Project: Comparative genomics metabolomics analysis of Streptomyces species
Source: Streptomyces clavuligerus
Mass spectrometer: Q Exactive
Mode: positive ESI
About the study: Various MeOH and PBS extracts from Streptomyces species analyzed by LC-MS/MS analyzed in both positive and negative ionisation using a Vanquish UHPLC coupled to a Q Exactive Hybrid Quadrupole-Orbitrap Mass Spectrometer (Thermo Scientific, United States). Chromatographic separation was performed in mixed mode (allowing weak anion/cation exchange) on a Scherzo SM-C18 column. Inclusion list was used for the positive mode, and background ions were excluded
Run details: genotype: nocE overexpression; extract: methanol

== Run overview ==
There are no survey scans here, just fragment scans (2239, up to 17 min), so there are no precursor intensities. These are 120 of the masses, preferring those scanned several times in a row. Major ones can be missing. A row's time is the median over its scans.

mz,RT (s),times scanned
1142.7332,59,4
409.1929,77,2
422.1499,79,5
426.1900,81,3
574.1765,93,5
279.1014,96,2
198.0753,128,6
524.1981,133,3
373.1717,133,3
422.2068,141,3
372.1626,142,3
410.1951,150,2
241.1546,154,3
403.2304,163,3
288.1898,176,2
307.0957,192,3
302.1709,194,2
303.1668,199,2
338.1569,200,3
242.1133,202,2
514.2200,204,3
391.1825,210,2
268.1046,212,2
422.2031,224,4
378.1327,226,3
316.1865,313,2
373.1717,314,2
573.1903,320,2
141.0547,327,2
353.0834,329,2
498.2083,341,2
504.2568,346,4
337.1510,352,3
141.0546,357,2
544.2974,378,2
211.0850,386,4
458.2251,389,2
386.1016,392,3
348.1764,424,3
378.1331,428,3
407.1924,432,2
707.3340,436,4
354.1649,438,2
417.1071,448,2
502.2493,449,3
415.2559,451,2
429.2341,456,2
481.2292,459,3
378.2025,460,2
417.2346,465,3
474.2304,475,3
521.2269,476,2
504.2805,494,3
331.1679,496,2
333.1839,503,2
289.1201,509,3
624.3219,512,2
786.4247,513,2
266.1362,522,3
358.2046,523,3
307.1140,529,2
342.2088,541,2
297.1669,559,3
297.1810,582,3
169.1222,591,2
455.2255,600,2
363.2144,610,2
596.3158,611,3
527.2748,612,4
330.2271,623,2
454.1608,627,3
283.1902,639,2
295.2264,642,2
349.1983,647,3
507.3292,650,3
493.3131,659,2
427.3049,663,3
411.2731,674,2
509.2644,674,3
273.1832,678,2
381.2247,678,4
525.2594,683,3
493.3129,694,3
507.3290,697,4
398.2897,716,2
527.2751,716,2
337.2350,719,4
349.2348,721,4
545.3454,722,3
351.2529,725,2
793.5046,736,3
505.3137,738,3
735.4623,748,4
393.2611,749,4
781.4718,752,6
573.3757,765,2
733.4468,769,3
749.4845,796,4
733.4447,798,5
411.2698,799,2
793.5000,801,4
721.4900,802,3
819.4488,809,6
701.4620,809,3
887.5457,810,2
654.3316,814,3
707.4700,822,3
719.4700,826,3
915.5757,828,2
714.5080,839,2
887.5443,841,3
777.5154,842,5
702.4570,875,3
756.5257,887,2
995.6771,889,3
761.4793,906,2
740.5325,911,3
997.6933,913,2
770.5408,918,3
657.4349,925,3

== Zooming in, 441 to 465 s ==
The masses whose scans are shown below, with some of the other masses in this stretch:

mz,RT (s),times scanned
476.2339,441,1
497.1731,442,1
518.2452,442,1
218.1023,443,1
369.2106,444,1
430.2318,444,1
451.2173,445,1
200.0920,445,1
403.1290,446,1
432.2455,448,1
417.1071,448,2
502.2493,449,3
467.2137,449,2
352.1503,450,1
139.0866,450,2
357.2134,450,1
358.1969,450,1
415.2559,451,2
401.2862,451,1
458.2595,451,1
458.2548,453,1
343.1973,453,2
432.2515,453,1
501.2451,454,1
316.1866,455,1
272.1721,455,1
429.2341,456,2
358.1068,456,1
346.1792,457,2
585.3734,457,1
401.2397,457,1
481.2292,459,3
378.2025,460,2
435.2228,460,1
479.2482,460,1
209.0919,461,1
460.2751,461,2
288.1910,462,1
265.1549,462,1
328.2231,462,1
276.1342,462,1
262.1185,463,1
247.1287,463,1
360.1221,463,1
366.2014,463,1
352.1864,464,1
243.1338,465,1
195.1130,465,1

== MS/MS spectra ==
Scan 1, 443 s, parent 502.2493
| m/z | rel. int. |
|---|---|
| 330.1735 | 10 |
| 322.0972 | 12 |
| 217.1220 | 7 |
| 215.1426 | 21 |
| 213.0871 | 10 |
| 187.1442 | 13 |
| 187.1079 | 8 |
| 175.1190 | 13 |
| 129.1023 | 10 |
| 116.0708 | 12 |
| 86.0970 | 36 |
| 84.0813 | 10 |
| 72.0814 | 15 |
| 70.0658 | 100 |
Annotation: Tentative composition C21H36N5O9+. This scan alone may not settle the call.
Fragment ions:
  m/z 217.1220 C14H17O2+
  m/z 215.1426 C15H19O+
  m/z 213.0871 C9H13N2O4+
  m/z 187.1442 C9H19N2O2+
  m/z 187.1079 C8H15N2O3+
  m/z 175.1190 C6H15N4O2+
  m/z 129.1023 C6H13N2O+
  m/z 116.0708 C5H10NO2+
  m/z 86.0970 C5H12N+
  m/z 84.0813 C5H10N+
  m/z 72.0814 C4H10N+
  m/z 70.0658 C4H8N+

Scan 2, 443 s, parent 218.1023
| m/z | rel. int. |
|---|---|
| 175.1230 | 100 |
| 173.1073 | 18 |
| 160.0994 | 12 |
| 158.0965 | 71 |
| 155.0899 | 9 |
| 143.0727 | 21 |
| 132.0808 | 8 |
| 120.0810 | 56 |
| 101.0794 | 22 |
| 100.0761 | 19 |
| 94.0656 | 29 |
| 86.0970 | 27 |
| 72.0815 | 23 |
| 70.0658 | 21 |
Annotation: Composition C9H16NO5+; not identified further. This ion alone may not settle the call. Some main peaks are unassigned, so the spectrum may be mixed.

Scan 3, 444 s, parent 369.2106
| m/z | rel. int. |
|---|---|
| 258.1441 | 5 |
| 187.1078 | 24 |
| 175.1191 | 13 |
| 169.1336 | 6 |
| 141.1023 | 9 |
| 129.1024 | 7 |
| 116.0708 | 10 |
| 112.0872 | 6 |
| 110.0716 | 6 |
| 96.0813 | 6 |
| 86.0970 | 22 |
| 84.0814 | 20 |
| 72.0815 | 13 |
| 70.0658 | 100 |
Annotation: Low-mass fragments fit 169.1336 C9H17N2O+, 141.1023 C7H13N2O+, 129.1024 C6H13N2O+, 116.0708 C5H10NO2+, 112.0872 C5H10N3+, 110.0716 C5H8N3+, 96.0813 C6H10N+, 86.0970 C5H12N+, 84.0814 C5H10N+. No confident formula. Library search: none.

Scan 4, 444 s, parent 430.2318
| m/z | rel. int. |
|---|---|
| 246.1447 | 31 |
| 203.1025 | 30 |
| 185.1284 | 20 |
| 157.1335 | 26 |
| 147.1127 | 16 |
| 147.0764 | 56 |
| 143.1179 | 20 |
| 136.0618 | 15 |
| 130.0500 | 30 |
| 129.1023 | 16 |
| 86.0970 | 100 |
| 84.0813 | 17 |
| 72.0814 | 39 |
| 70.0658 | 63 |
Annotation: Low-mass fragments fit 157.1335 C8H17N2O+, 147.1127 C6H15N2O2+, 147.0764 C5H11N2O3+, 143.1179 C7H15N2O+, 136.0618 C5H6N5+, 130.0500 C5H8NO3+, 129.1023 C6H13N2O+, 86.0970 C5H12N+, 84.0813 C5H10N+. No confident formula. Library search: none.

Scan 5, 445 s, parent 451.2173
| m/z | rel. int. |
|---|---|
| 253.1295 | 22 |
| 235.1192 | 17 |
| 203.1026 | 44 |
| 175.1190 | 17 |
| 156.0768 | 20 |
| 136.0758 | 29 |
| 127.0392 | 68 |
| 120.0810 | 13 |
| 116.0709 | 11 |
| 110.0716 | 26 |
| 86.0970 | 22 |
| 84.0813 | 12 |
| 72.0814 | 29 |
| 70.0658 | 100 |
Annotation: Low-mass fragments fit 156.0768 C6H10N3O2+, 136.0758 C8H10NO+, 127.0392 C6H7O3+, 120.0810 C8H10N+, 116.0709 C5H10NO2+, 110.0716 C5H8N3+, 86.0970 C5H12N+, 84.0813 C5H10N+. No confident formula. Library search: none.

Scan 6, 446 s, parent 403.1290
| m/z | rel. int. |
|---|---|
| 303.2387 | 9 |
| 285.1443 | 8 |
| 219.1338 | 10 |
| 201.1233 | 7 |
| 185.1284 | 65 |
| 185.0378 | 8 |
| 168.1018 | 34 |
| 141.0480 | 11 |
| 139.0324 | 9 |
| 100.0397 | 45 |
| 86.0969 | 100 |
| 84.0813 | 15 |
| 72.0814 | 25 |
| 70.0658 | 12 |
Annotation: Low-mass fragments fit 100.0397 C4H6NO2+, 86.0969 C5H12N+, 84.0813 C5H10N+. No confident formula. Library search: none.

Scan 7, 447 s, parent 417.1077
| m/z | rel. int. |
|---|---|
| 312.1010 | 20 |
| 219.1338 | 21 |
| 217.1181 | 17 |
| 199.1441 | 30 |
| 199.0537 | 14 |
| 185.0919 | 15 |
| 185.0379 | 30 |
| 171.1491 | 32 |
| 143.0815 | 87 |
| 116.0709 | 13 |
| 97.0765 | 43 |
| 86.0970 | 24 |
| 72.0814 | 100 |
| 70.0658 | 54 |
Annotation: [M+H]+ of C15H20N4O8S; a weak lead is O-Carbamoyl-deacetylcephalosporin C, NC(=O)OCC1=C(C(=O)O)N2C(=O)C(NC(=O)CCCC(N)C(=O)O)C2SC1 or something close to it. Likely class: Lactams.
Possible structures for C15H20N4O8S [M+H]+ (probability):
  0.41 O-Carbamoyl-deacetylcephalosporin C, NC(=O)OCC1=C(C(=O)O)N2C(=O)C(NC(=O)CCCC(N)C(=O)O)C2SC1
  0.59 something else
Fragment ions:
  m/z 312.1010 C13H18N3O4S+ (loss of C2H3NO4)
  m/z 217.1181 C9H17N2O4+ (loss of C6H4N2O4S)
  m/z 199.0537 C8H11N2O2S+
  m/z 185.0919 C8H13N2O3+
  m/z 143.0815 C6H11N2O2+
  m/z 116.0709 C5H10NO2+
  m/z 97.0765 C5H9N2+
  m/z 86.0970 C5H12N+
  m/z 72.0814 C4H10N+
  m/z 70.0658 C4H8N+

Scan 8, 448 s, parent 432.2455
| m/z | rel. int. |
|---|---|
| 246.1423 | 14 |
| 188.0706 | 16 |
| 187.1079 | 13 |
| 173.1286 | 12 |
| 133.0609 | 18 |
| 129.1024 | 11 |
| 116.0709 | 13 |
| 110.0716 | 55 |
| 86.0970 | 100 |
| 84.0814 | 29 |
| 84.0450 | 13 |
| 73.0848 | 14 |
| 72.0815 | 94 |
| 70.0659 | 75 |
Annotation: Tentative composition C18H34N5O7+. This scan alone may not settle the call.
Fragment ions:
  m/z 188.0706 C11H10NO2+
  m/z 187.1079 C8H15N2O3+
  m/z 173.1286 C8H17N2O2+
  m/z 133.0609 C4H9N2O3+
  m/z 129.1024 C6H13N2O+
  m/z 116.0709 C5H10NO2+
  m/z 110.0716 C5H8N3+
  m/z 86.0970 C5H12N+
  m/z 84.0814 C5H10N+
  m/z 84.0450 C4H6NO+
  m/z 72.0815 C4H10N+
  m/z 70.0659 C4H8N+

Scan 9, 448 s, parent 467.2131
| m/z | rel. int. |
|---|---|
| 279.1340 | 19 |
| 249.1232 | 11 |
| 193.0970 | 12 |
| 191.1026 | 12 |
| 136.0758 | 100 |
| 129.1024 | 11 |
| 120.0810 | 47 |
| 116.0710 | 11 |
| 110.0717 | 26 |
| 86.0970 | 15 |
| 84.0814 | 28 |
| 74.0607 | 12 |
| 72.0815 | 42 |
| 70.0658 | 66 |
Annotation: Low-mass fragments fit 136.0758 C8H10NO+, 129.1024 C6H13N2O+, 120.0810 C8H10N+, 116.0710 C5H10NO2+, 110.0717 C5H8N3+, 86.0970 C5H12N+, 84.0814 C5H10N+. No confident formula. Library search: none.

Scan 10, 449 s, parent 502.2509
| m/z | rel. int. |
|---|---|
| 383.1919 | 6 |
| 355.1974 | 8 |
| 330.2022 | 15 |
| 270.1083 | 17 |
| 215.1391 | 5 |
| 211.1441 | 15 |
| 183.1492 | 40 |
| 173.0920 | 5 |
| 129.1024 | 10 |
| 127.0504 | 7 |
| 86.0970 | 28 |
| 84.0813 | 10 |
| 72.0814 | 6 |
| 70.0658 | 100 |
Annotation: Tentative composition C21H36N5O9+. This scan alone may not settle the call.
Fragment ions:
  m/z 383.1919 C17H27N4O6+ (loss of C4H9NO3)
  m/z 330.2022 C15H28N3O5+ (loss of C6H8N2O4)
  m/z 270.1083 C11H16N3O5+
  m/z 215.1391 C10H19N2O3+
  m/z 211.1441 C11H19N2O2+
  m/z 183.1492 C10H19N2O+
  m/z 173.0920 C7H13N2O3+
  m/z 129.1024 C6H13N2O+
  m/z 127.0504 C5H7N2O2+
  m/z 86.0970 C5H12N+
  m/z 84.0813 C5H10N+
  m/z 72.0814 C4H10N+
  m/z 70.0658 C4H8N+

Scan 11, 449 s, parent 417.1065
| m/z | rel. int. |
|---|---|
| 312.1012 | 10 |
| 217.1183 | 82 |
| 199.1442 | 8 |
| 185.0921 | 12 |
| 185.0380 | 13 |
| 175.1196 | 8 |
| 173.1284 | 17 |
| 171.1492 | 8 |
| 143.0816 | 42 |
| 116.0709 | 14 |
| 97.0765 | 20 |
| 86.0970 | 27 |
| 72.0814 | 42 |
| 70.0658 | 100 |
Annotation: [M+H]+ of C15H20N4O8S; best candidate, uncertain: O-Carbamoyl-deacetylcephalosporin C, NC(=O)OCC1=C(C(=O)O)N2C(=O)C(NC(=O)CCCC(N)C(=O)O)C2SC1. Likely class: Lactams. This scan alone may not settle the call.
Possible structures for C15H20N4O8S [M+H]+ (probability):
  0.68 O-Carbamoyl-deacetylcephalosporin C, NC(=O)OCC1=C(C(=O)O)N2C(=O)C(NC(=O)CCCC(N)C(=O)O)C2SC1
  0.32 something else
Fragment ions:
  m/z 312.1012 C13H18N3O4S+ (loss of C2H3NO4)
  m/z 217.1183 C9H17N2O4+ (loss of C6H4N2O4S)
  m/z 185.0921 C8H13N2O3+
  m/z 175.1196 C6H15N4O2+
  m/z 173.1284 C8H17N2O2+
  m/z 143.0816 C6H11N2O2+
  m/z 116.0709 C5H10NO2+
  m/z 97.0765 C5H9N2+
  m/z 86.0970 C5H12N+
  m/z 72.0814 C4H10N+
  m/z 70.0658 C4H8N+

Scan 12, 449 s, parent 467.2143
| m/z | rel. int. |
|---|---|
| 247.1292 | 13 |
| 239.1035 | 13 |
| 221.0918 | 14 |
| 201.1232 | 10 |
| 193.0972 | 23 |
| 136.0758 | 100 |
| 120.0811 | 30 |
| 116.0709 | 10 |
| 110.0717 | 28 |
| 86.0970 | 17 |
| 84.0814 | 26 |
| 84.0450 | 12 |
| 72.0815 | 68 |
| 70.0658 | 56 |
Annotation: Low-mass fragments fit 136.0758 C8H10NO+, 120.0811 C8H10N+, 116.0709 C5H10NO2+, 110.0717 C5H8N3+, 86.0970 C5H12N+, 84.0814 C5H10N+, 84.0450 C4H6NO+. No confident formula. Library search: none.

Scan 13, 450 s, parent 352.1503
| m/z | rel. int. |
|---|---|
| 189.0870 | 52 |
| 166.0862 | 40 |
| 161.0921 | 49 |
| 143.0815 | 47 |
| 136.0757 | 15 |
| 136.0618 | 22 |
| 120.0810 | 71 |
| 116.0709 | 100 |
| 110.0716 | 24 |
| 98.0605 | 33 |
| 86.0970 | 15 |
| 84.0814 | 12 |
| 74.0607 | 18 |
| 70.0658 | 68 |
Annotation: Ion C16H22N3O6+, likely [M+H]+ of C16H21N3O6; structure open. Likely class: Carboxylic acids and derivatives.
Fragment ions:
  m/z 189.0870 C7H13N2O4+ (loss of C9H9NO2)
  m/z 166.0862 C9H12NO2+ (loss of C7H10N2O4)
  m/z 161.0921 C6H13N2O3+ (loss of C10H9NO3)
  m/z 143.0815 C6H11N2O2+
  m/z 136.0757 C8H10NO+
  m/z 120.0810 C8H10N+
  m/z 116.0709 C5H10NO2+
  m/z 110.0716 C5H8N3+
  m/z 98.0605 C5H8NO+
  m/z 86.0970 C5H12N+
  m/z 84.0814 C5H10N+
  m/z 74.0607 C3H8NO+
  m/z 70.0658 C4H8N+

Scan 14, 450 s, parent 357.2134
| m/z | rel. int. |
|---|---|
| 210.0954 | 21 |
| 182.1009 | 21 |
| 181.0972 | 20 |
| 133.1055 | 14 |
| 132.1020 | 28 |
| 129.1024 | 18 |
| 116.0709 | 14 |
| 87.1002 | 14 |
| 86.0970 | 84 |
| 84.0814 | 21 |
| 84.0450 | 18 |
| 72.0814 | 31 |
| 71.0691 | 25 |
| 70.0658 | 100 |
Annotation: [M+H]+ of C16H28N4O5; a weak lead is Gln-Leu-Pro, CC(C)CC(NC(=O)C(N)CCC(N)=O)C(=O)N1CCCC1C(=O)O or something close to it.
Fragment ions:
  m/z 181.0972 C9H13N2O2+ (loss of C7H16N2O3)
  m/z 132.1020 C6H14NO2+
  m/z 129.1024 C6H13N2O+
  m/z 116.0709 C5H10NO2+
  m/z 86.0970 C5H12N+
  m/z 84.0814 C5H10N+
  m/z 84.0450 C4H6NO+
  m/z 72.0814 C4H10N+
  m/z 70.0658 C4H8N+

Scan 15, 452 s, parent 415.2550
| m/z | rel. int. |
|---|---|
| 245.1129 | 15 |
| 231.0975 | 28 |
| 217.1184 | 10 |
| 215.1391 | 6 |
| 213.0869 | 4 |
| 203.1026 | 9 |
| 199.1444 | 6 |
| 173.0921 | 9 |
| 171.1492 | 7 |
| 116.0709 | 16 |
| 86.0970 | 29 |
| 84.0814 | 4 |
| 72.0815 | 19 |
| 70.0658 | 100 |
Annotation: Ion C19H35N4O6+, likely [M+H]+ of C19H34N4O6; structure open.
Fragment ions:
  m/z 245.1129 C10H17N2O5+ (loss of C9H18N2O)
  m/z 231.0975 C9H15N2O5+ (loss of C10H20N2O)
  m/z 217.1184 C9H17N2O4+ (loss of C10H18N2O2)
  m/z 215.1391 C10H19N2O3+
  m/z 213.0869 C9H13N2O4+
  m/z 203.1026 C8H15N2O4+
  m/z 199.1444 C10H19N2O2+
  m/z 173.0921 C7H13N2O3+
  m/z 171.1492 C9H19N2O+
  m/z 116.0709 C5H10NO2+
  m/z 86.0970 C5H12N+
  m/z 84.0814 C5H10N+
  m/z 72.0815 C4H10N+
  m/z 70.0658 C4H8N+

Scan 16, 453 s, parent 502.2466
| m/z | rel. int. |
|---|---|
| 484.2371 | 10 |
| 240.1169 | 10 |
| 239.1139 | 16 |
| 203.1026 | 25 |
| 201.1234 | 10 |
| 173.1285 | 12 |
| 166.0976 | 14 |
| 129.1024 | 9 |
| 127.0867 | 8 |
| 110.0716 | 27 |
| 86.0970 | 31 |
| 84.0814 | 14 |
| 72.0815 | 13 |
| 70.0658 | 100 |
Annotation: Low-mass fragments fit 173.1285 C8H17N2O2+, 166.0976 C8H12N3O+, 129.1024 C6H13N2O+, 127.0867 C6H11N2O+, 110.0716 C5H8N3+, 86.0970 C5H12N+, 84.0814 C5H10N+. No confident formula. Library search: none.

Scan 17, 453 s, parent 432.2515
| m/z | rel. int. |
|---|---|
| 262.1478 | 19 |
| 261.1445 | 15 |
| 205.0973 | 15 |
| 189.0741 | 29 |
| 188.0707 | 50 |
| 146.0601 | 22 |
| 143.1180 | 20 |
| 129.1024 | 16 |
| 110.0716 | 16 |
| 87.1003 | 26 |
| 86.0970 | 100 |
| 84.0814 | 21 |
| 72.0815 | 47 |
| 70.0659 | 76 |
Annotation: Low-mass fragments fit 143.1180 C7H15N2O+, 129.1024 C6H13N2O+, 110.0716 C5H8N3+, 86.0970 C5H12N+, 84.0814 C5H10N+. No confident formula. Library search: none.

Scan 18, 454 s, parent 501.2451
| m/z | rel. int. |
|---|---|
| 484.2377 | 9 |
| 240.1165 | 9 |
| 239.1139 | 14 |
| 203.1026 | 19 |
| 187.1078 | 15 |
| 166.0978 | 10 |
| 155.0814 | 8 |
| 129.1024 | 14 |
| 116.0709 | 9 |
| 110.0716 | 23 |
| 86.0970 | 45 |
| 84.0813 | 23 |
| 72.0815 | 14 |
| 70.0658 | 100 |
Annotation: Tentative composition C24H33N6O6+. The call may need more than this one scan.
Possible structures for C24H32N6O6 [M+H]+ (probability):
  0.13 CC(O)C(NC(=O)C(N)Cc1cnc[nH]1)C(=O)N1CCCC1C(=O)NC(Cc1ccccc1)C(=O)O (in silico)
  0.87 something else
Fragment ions:
  m/z 239.1139 C10H15N4O3+
  m/z 203.1026 C8H15N2O4+
  m/z 187.1078 C8H15N2O3+
  m/z 166.0978 C8H12N3O+
  m/z 155.0814 C7H11N2O2+
  m/z 129.1024 C6H13N2O+
  m/z 116.0709 C5H10NO2+
  m/z 110.0716 C5H8N3+
  m/z 86.0970 C5H12N+
  m/z 84.0813 C5H10N+
  m/z 72.0815 C4H10N+
  m/z 70.0658 C4H8N+

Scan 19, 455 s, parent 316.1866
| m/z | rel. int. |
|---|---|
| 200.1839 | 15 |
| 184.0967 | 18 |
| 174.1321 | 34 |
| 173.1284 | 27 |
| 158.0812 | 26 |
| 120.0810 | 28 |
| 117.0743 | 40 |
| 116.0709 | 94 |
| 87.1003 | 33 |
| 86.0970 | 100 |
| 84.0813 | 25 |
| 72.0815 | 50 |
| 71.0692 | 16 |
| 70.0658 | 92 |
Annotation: Ion C14H26N3O5+, likely [M+H]+ of C14H25N3O5; structure open. Likely class: Carboxylic acids and derivatives.
Possible structures for C14H25N3O5 [M+H]+ (probability):
  0.14 Ser-Leu-Pro, CC(C)CC(NC(=O)C(N)CO)C(=O)N1CCCC1C(=O)O
  0.14 Thr-Val-Pro, CC(C)C(NC(=O)C(N)C(C)O)C(=O)N1CCCC1C(=O)O
  0.14 Leu-Ser-Pro, CC(C)CC(N)C(=O)NC(CO)C(=O)N1CCCC1C(=O)O
  0.13 Ser-Ile-Pro, CCC(C)C(NC(=O)C(N)CO)C(=O)N1CCCC1C(=O)O
  0.07 Val-Thr-Pro, CC(C)C(N)C(=O)NC(C(=O)N1CCCC1C(=O)O)C(C)O
  0.38 something else
Fragment ions:
  m/z 184.0967 C9H14NO3+ (loss of C5H12N2O2)
  m/z 173.1284 C8H17N2O2+ (loss of C6H9NO3)
  m/z 158.0812 C7H12NO3+ (loss of C7H14N2O2)
  m/z 120.0810 C8H10N+ (loss of C6H16N2O5)
  m/z 116.0709 C5H10NO2+
  m/z 86.0970 C5H12N+
  m/z 84.0813 C5H10N+
  m/z 72.0815 C4H10N+
  m/z 70.0658 C4H8N+

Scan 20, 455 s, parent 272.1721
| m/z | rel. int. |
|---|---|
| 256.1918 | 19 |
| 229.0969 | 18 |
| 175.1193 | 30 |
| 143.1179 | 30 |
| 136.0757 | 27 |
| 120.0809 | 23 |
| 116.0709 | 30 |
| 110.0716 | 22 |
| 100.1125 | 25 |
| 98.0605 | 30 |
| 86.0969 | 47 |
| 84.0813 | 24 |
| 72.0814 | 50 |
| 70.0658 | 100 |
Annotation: Ion C11H22N5O3+, likely [M+H]+ of C11H21N5O3; structure open. This scan alone may not settle the call.
Fragment ions:
  m/z 175.1193 C6H15N4O2+ (loss of C5H7NO)
  m/z 143.1179 C7H15N2O+ (loss of C4H7N3O2)
  m/z 136.0757 C8H10NO+ (loss of C3H12N4O2)
  m/z 120.0809 C8H10N+ (loss of C3H12N4O3)
  m/z 116.0709 C5H10NO2+ (loss of C6H12N4O)
  m/z 110.0716 C5H8N3+ (loss of C6H14N2O3)
  m/z 100.1125 C6H14N+ (loss of C5H8N4O3)
  m/z 98.0605 C5H8NO+ (loss of C6H14N4O2)
  m/z 86.0969 C5H12N+ (loss of C6H10N4O3)
  m/z 84.0813 C5H10N+ (loss of C6H12N4O3)
  m/z 72.0814 C4H10N+
  m/z 70.0658 C4H8N+

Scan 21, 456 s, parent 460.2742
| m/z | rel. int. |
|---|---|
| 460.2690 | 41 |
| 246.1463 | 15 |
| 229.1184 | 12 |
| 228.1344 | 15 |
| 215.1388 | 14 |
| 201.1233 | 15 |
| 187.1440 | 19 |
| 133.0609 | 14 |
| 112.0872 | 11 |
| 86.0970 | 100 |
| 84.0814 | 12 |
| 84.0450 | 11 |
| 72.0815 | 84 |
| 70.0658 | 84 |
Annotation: Low-mass fragments fit 112.0872 C5H10N3+, 86.0970 C5H12N+, 84.0814 C5H10N+, 84.0450 C4H6NO+. No confident formula. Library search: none.

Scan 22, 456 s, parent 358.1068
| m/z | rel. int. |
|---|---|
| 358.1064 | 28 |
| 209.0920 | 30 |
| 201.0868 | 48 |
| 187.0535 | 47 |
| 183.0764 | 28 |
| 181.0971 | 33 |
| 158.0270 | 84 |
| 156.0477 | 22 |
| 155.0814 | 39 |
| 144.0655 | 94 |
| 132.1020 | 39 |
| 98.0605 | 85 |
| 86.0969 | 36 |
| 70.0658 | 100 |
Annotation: [M+H]+ of C14H19N3O6S; best candidate, uncertain: Deacetoxycephalosporin C, CC1=C(C(=O)O)N2C(=O)C(NC(=O)CCCC(N)C(=O)O)C2SC1.
Possible structures for C14H19N3O6S [M+H]+ (probability):
  0.56 Deacetoxycephalosporin C, CC1=C(C(=O)O)N2C(=O)C(NC(=O)CCCC(N)C(=O)O)C2SC1
  0.03 CC1=CN2C(=O)C(NC(=O)CCCC(N)C(=O)O)C2SC1C(=O)O
  0.41 something else
Fragment ions:
  m/z 358.1064 precursor
  m/z 209.0920 C10H13N2O3+ (loss of C4H7NO3S)
  m/z 201.0868 C8H13N2O4+ (loss of C6H7NO2S)
  m/z 187.0535 C7H11N2O2S+ (loss of C7H9NO4)
  m/z 183.0764 C8H11N2O3+ (loss of C6H9NO3S)
  m/z 181.0971 C9H13N2O2+ (loss of C5H7NO4S)
  m/z 158.0270 C6H8NO2S+
  m/z 156.0477 C7H10NOS+
  m/z 155.0814 C7H11N2O2+
  m/z 144.0655 C6H10NO3+
  m/z 132.1020 C6H14NO2+
  m/z 98.0605 C5H8NO+
  m/z 86.0969 C5H12N+
  m/z 70.0658 C4H8N+

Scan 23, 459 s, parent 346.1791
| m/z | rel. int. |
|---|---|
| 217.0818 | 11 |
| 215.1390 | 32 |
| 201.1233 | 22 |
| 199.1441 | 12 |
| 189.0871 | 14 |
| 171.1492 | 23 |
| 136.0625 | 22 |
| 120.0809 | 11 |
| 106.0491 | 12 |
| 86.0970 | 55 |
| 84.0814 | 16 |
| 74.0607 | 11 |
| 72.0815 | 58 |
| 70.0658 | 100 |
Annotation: Ion C15H28N3O4S+, likely [M+H]+ of C15H27N3O4S; structure open. This scan alone may not settle the call.
Fragment ions:
  m/z 215.1390 C10H19N2O3+ (loss of C5H9NOS)
  m/z 201.1233 C9H17N2O3+ (loss of C6H11NOS)
  m/z 199.1441 C10H19N2O2+ (loss of C5H9NO2S)
  m/z 189.0871 C7H13N2O4+ (loss of C8H15NS)
  m/z 171.1492 C9H19N2O+ (loss of C6H9NO3S)
  m/z 136.0625 C7H8N2O+•
  m/z 120.0809 C8H10N+
  m/z 106.0491 C3H8NO3+
  m/z 86.0970 C5H12N+
  m/z 84.0814 C5H10N+
  m/z 74.0607 C3H8NO+
  m/z 72.0815 C4H10N+
  m/z 70.0658 C4H8N+

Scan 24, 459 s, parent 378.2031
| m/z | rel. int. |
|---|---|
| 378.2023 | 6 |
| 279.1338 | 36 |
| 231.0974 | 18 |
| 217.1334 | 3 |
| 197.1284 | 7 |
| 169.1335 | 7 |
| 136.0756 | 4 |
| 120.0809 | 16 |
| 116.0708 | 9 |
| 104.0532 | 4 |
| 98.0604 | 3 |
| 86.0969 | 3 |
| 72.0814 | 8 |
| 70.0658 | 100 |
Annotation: Tentative composition C19H28N3O5+. This scan alone may not settle the call.
Possible structures for C19H27N3O5 [M+H]+ (probability):
  0.15 Val-Tyr-Pro, CC(C)C(N)C(=O)NC(Cc1ccc(O)cc1)C(=O)N1CCCC1C(=O)O
  0.11 Tyr-Val-Pro, CC(C)C(NC(=O)C(N)Cc1ccc(O)cc1)C(=O)N1CCCC1C(=O)O
  0.74 something else
Fragment ions:
  m/z 378.2023 precursor
  m/z 279.1338 C14H19N2O4+ (loss of C5H9NO)
  m/z 231.0974 C9H15N2O5+ (loss of C10H13N)
  m/z 197.1284 C10H17N2O2+ (loss of C9H11NO3)
  m/z 169.1335 C9H17N2O+
  m/z 136.0756 C8H10NO+
  m/z 120.0809 C8H10N+
  m/z 116.0708 C5H10NO2+
  m/z 72.0814 C4H10N+
  m/z 70.0658 C4H8N+

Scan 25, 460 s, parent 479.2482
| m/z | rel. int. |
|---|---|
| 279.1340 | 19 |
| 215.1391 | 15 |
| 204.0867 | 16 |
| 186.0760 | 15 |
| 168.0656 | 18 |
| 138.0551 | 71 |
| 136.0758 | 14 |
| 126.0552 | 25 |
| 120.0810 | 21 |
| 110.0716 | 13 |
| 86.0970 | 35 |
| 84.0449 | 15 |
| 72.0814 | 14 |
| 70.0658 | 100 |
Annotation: Ion C23H35N4O7+, likely [M+H]+ of C23H34N4O7; structure open. This scan alone may not settle the call.
Fragment ions:
  m/z 279.1340 C14H19N2O4+
  m/z 215.1391 C10H19N2O3+
  m/z 204.0867 C8H14NO5+
  m/z 186.0760 C8H12NO4+
  m/z 168.0656 C8H10NO3+
  m/z 138.0551 C7H8NO2+
  m/z 136.0758 C8H10NO+
  m/z 126.0552 C6H8NO2+
  m/z 120.0810 C8H10N+
  m/z 110.0716 C5H8N3+
  m/z 86.0970 C5H12N+
  m/z 84.0449 C4H6NO+
  m/z 72.0814 C4H10N+
  m/z 70.0658 C4H8N+

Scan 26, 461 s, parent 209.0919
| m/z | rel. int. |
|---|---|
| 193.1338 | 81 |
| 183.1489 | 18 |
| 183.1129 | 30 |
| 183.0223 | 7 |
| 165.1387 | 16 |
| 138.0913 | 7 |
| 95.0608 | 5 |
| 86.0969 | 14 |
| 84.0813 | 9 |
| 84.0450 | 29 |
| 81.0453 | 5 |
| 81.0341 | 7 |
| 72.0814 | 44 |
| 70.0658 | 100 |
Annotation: Ion C10H13N2O3+, likely [M+H]+ of C10H12N2O3; structure open.
Fragment ions:
  m/z 138.0913 C8H12NO+ (loss of C2HNO2)
  m/z 95.0608 C5H7N2+ (loss of C5H6O3)
  m/z 84.0813 C5H10N+ (loss of C5H3NO3)
  m/z 84.0450 C4H6NO+ (loss of C6H7NO2)
  m/z 81.0453 C4H5N2+ (loss of C6H8O3)
  m/z 81.0341 C5H5O+ (loss of C5H8N2O2)
  m/z 72.0814 C4H10N+ (loss of C6H3NO3)
  m/z 70.0658 C4H8N+ (loss of C6H5NO3)

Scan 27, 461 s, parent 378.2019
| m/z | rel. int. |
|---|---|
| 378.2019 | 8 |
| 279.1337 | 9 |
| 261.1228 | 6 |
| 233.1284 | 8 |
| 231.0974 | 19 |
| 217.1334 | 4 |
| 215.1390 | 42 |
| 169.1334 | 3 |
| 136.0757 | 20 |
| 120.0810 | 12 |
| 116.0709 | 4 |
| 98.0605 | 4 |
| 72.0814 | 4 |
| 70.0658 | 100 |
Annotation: [M+H]+ of C19H27N3O5; a weak lead is Tyr-Pro-Val, CC(C)C(NC(=O)C1CCCN1C(=O)C(N)Cc1ccc(O)cc1)C(=O)O or something close to it. Likely class: Carboxylic acids and derivatives.
Fragment ions:
  m/z 378.2019 precursor
  m/z 279.1337 C14H19N2O4+ (loss of C5H9NO)
  m/z 261.1228 C14H17N2O3+ (loss of C5H11NO2)
  m/z 233.1284 C13H17N2O2+ (loss of C6H11NO3)
  m/z 231.0974 C9H15N2O5+ (loss of C10H13N)
  m/z 215.1390 C10H19N2O3+ (loss of C9H9NO2)
  m/z 136.0757 C8H10NO+
  m/z 120.0810 C8H10N+
  m/z 70.0658 C4H8N+

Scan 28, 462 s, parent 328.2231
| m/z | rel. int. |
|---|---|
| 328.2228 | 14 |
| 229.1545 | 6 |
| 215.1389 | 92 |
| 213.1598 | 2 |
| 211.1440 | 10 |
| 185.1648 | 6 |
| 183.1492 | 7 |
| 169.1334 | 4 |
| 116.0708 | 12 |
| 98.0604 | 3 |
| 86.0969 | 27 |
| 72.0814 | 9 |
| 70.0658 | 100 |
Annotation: Ion C16H30N3O4+, likely [M+H]+ of C16H29N3O4; structure open. Likely class: Carboxylic acids and derivatives.
Possible structures for C16H29N3O4 [M+H]+ (probability):
  0.28 Ile-Pro-Val, CCC(C)C(N)C(=O)N1CCCC1C(=O)NC(C(=O)O)C(C)C
  0.10 Leu-Pro-Val, CC(C)CC(N)C(=O)N1CCCC1C(=O)NC(C(=O)O)C(C)C
  0.03 CCC(C)C(NC(=O)C1CCCN1C(=O)C(N)C(C)C)C(=O)O
  0.59 something else
Fragment ions:
  m/z 328.2228 precursor
  m/z 229.1545 C11H21N2O3+ (loss of C5H9NO)
  m/z 215.1389 C10H19N2O3+ (loss of C6H11NO)
  m/z 211.1440 C11H19N2O2+ (loss of C5H11NO2)
  m/z 185.1648 C10H21N2O+ (loss of C6H9NO3)
  m/z 183.1492 C10H19N2O+ (loss of C6H11NO3)
  m/z 116.0708 C5H10NO2+
  m/z 86.0969 C5H12N+
  m/z 72.0814 C4H10N+
  m/z 70.0658 C4H8N+

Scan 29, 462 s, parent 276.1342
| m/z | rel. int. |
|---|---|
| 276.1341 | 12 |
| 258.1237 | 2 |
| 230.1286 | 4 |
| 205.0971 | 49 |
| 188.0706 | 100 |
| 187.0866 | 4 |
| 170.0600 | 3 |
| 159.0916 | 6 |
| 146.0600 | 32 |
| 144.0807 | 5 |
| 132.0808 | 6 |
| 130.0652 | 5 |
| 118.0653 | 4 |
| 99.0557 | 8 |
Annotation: Likely Alanyl-tryptophan, CC(N)C(=O)NC(Cc1c[nH]c2ccccc12)C(=O)O or a close isomer (C14H17N3O3, [M+H]+). Likely class: Carboxylic acids and derivatives.
Fragment ions:
  m/z 276.1341 precursor
  m/z 230.1286 C13H16N3O+ (loss of CH2O2)
  m/z 205.0971 C11H13N2O2+ (loss of C3H5NO)
  m/z 188.0706 C11H10NO2+ (loss of C3H8N2O)
  m/z 159.0916 C10H11N2+ (loss of C4H7NO3)
  m/z 146.0600 C9H8NO+ (loss of C5H10N2O2)
  m/z 144.0807 C10H10N+ (loss of C4H8N2O3)
  m/z 132.0808 C9H10N+ (loss of C5H8N2O3)
  m/z 130.0652 C9H8N+ (loss of C5H10N2O3)
  m/z 99.0557 C4H7N2O+ (loss of C10H11NO2)

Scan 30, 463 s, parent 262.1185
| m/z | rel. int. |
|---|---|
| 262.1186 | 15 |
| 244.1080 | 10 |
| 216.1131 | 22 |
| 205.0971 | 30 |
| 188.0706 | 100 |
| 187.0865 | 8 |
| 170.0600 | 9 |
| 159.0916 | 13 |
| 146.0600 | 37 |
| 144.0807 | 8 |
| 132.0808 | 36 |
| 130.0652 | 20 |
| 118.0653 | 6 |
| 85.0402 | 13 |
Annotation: [M+H]+ of C13H15N3O3; a weak lead is Glycyl-tryptophan, NCC(=O)NC(Cc1c[nH]c2ccccc12)C(=O)O or something close to it.
Fragment ions:
  m/z 262.1186 precursor
  m/z 244.1080 C13H14N3O2+ (loss of H2O)
  m/z 216.1131 C12H14N3O+ (loss of CH2O2)
  m/z 205.0971 C11H13N2O2+ (loss of C2H3NO)
  m/z 188.0706 C11H10NO2+ (loss of C2H6N2O)
  m/z 187.0865 C11H11N2O+ (loss of C2H5NO2)
  m/z 170.0600 C11H8NO+ (loss of C2H8N2O2)
  m/z 159.0916 C10H11N2+ (loss of C3H5NO3)
  m/z 146.0600 C9H8NO+ (loss of C4H8N2O2)
  m/z 144.0807 C10H10N+ (loss of C3H6N2O3)
  m/z 132.0808 C9H10N+ (loss of C4H6N2O3)
  m/z 130.0652 C9H8N+ (loss of C4H8N2O3)
  m/z 118.0653 C8H8N+ (loss of C5H8N2O3)
  m/z 85.0402 C3H5N2O+ (loss of C10H11NO2)

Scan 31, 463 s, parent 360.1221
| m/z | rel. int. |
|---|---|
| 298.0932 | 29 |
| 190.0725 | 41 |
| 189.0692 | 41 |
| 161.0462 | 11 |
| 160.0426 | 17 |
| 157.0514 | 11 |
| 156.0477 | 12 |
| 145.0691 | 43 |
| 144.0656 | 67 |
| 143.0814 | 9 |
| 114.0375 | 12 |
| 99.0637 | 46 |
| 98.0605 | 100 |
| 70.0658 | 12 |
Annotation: [M+H]+ of C14H21N3O6S; a weak lead is Isopenicillin N, CC1(C)SC2C(NC(=O)CCCC(N)C(=O)O)C(=O)N2C1C(=O)O or something close to it.
Fragment ions:
  m/z 189.0692 C7H13N2O2S+ (loss of C7H9NO4)
  m/z 160.0426 C6H10NO2S+
  m/z 156.0477 C7H10NOS+
  m/z 145.0691 C7H13OS+
  m/z 144.0656 C6H10NO3+
  m/z 143.0814 C6H11N2O2+
  m/z 114.0375 C5H8NS+
  m/z 98.0605 C5H8NO+
  m/z 70.0658 C4H8N+

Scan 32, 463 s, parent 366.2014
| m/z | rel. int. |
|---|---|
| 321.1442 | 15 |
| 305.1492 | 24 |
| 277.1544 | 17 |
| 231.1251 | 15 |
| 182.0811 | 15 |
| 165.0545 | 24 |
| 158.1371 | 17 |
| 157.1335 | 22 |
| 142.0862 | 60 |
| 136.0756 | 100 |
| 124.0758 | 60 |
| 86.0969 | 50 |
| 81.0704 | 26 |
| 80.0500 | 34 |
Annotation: Ion C18H28N3O5+, likely [M+H]+ of C18H27N3O5; structure open.
Possible structures for C18H27N3O5 [M+H]+ (probability):
  0.08 Ala-Leu-Tyr, CC(C)CC(NC(=O)C(C)N)C(=O)NC(Cc1ccc(O)cc1)C(=O)O
  0.05 Leu-Ala-Tyr, CC(C)CC(N)C(=O)NC(C)C(=O)NC(Cc1ccc(O)cc1)C(=O)O
  0.05 Ile-Ala-Tyr, CCC(C)C(N)C(=O)NC(C)C(=O)NC(Cc1ccc(O)cc1)C(=O)O
  0.82 something else
Fragment ions:
  m/z 321.1442 C16H21N2O5+ (loss of C2H7N)
  m/z 305.1492 C16H21N2O4+ (loss of C2H7NO)
  m/z 277.1544 C15H21N2O3+ (loss of C3H7NO2)
  m/z 231.1251 C14H17NO2+•
  m/z 182.0811 C9H12NO3+ (loss of C9H16N2O2)
  m/z 165.0545 C9H9O3+
  m/z 157.1335 C8H17N2O+
  m/z 142.0862 C7H12NO2+
  m/z 136.0756 C8H10NO+
  m/z 124.0758 C7H10NO+
  m/z 86.0969 C5H12N+
  m/z 81.0704 C6H9+
  m/z 80.0500 C5H6N+

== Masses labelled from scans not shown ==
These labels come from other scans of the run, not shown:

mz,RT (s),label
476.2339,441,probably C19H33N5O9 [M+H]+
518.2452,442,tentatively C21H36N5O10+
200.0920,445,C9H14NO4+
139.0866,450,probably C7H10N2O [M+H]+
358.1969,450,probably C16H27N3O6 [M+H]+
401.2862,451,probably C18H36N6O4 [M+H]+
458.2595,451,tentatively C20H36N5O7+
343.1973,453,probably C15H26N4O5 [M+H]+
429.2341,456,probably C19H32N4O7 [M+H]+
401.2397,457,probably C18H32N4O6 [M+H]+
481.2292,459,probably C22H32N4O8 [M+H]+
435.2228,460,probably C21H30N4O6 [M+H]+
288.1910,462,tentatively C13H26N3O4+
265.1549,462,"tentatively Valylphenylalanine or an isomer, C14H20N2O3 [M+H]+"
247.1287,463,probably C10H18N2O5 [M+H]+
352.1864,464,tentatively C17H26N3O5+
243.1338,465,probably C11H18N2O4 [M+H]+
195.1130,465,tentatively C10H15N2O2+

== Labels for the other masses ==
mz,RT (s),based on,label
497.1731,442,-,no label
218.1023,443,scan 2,probably C9H16NO5+ (the spectrum may be mixed)
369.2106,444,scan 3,no label
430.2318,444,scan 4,no label
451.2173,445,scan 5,no label
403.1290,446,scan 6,no label
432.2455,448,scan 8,tentatively C18H34N5O7+
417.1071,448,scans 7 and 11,"tentatively O-Carbamoyl-deacetylcephalosporin C or an isomer, C15H20N4O8S [M+H]+"
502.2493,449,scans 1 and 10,tentatively C21H36N5O9+
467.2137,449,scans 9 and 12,no label
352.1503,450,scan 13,probably C16H21N3O6 [M+H]+
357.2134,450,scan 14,"tentatively Gln-Leu-Pro or an isomer, C16H28N4O5 [M+H]+"
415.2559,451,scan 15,probably C19H34N4O6 [M+H]+
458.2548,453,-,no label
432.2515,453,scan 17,no label
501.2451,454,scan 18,tentatively C24H33N6O6+
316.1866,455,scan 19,probably C14H25N3O5 [M+H]+
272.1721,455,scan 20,probably C11H21N5O3 [M+H]+
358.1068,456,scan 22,"tentatively Deacetoxycephalosporin C, C14H19N3O6S [M+H]+"
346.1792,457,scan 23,probably C15H27N3O4S [M+H]+
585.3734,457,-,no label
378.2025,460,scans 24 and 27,"tentatively Tyr-Pro-Val or an isomer, C19H27N3O5 [M+H]+"
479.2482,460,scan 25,probably C23H34N4O7 [M+H]+
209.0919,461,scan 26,probably C10H12N2O3 [M+H]+
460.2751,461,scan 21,no label
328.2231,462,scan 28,probably C16H29N3O4 [M+H]+
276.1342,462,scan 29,"likely Alanyl-tryptophan or an isomer, C14H17N3O3 [M+H]+"
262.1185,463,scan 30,"tentatively Glycyl-tryptophan or an isomer, C13H15N3O3 [M+H]+"
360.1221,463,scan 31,"tentatively Isopenicillin N or an isomer, C14H21N3O6S [M+H]+"
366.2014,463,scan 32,probably C18H27N3O5 [M+H]+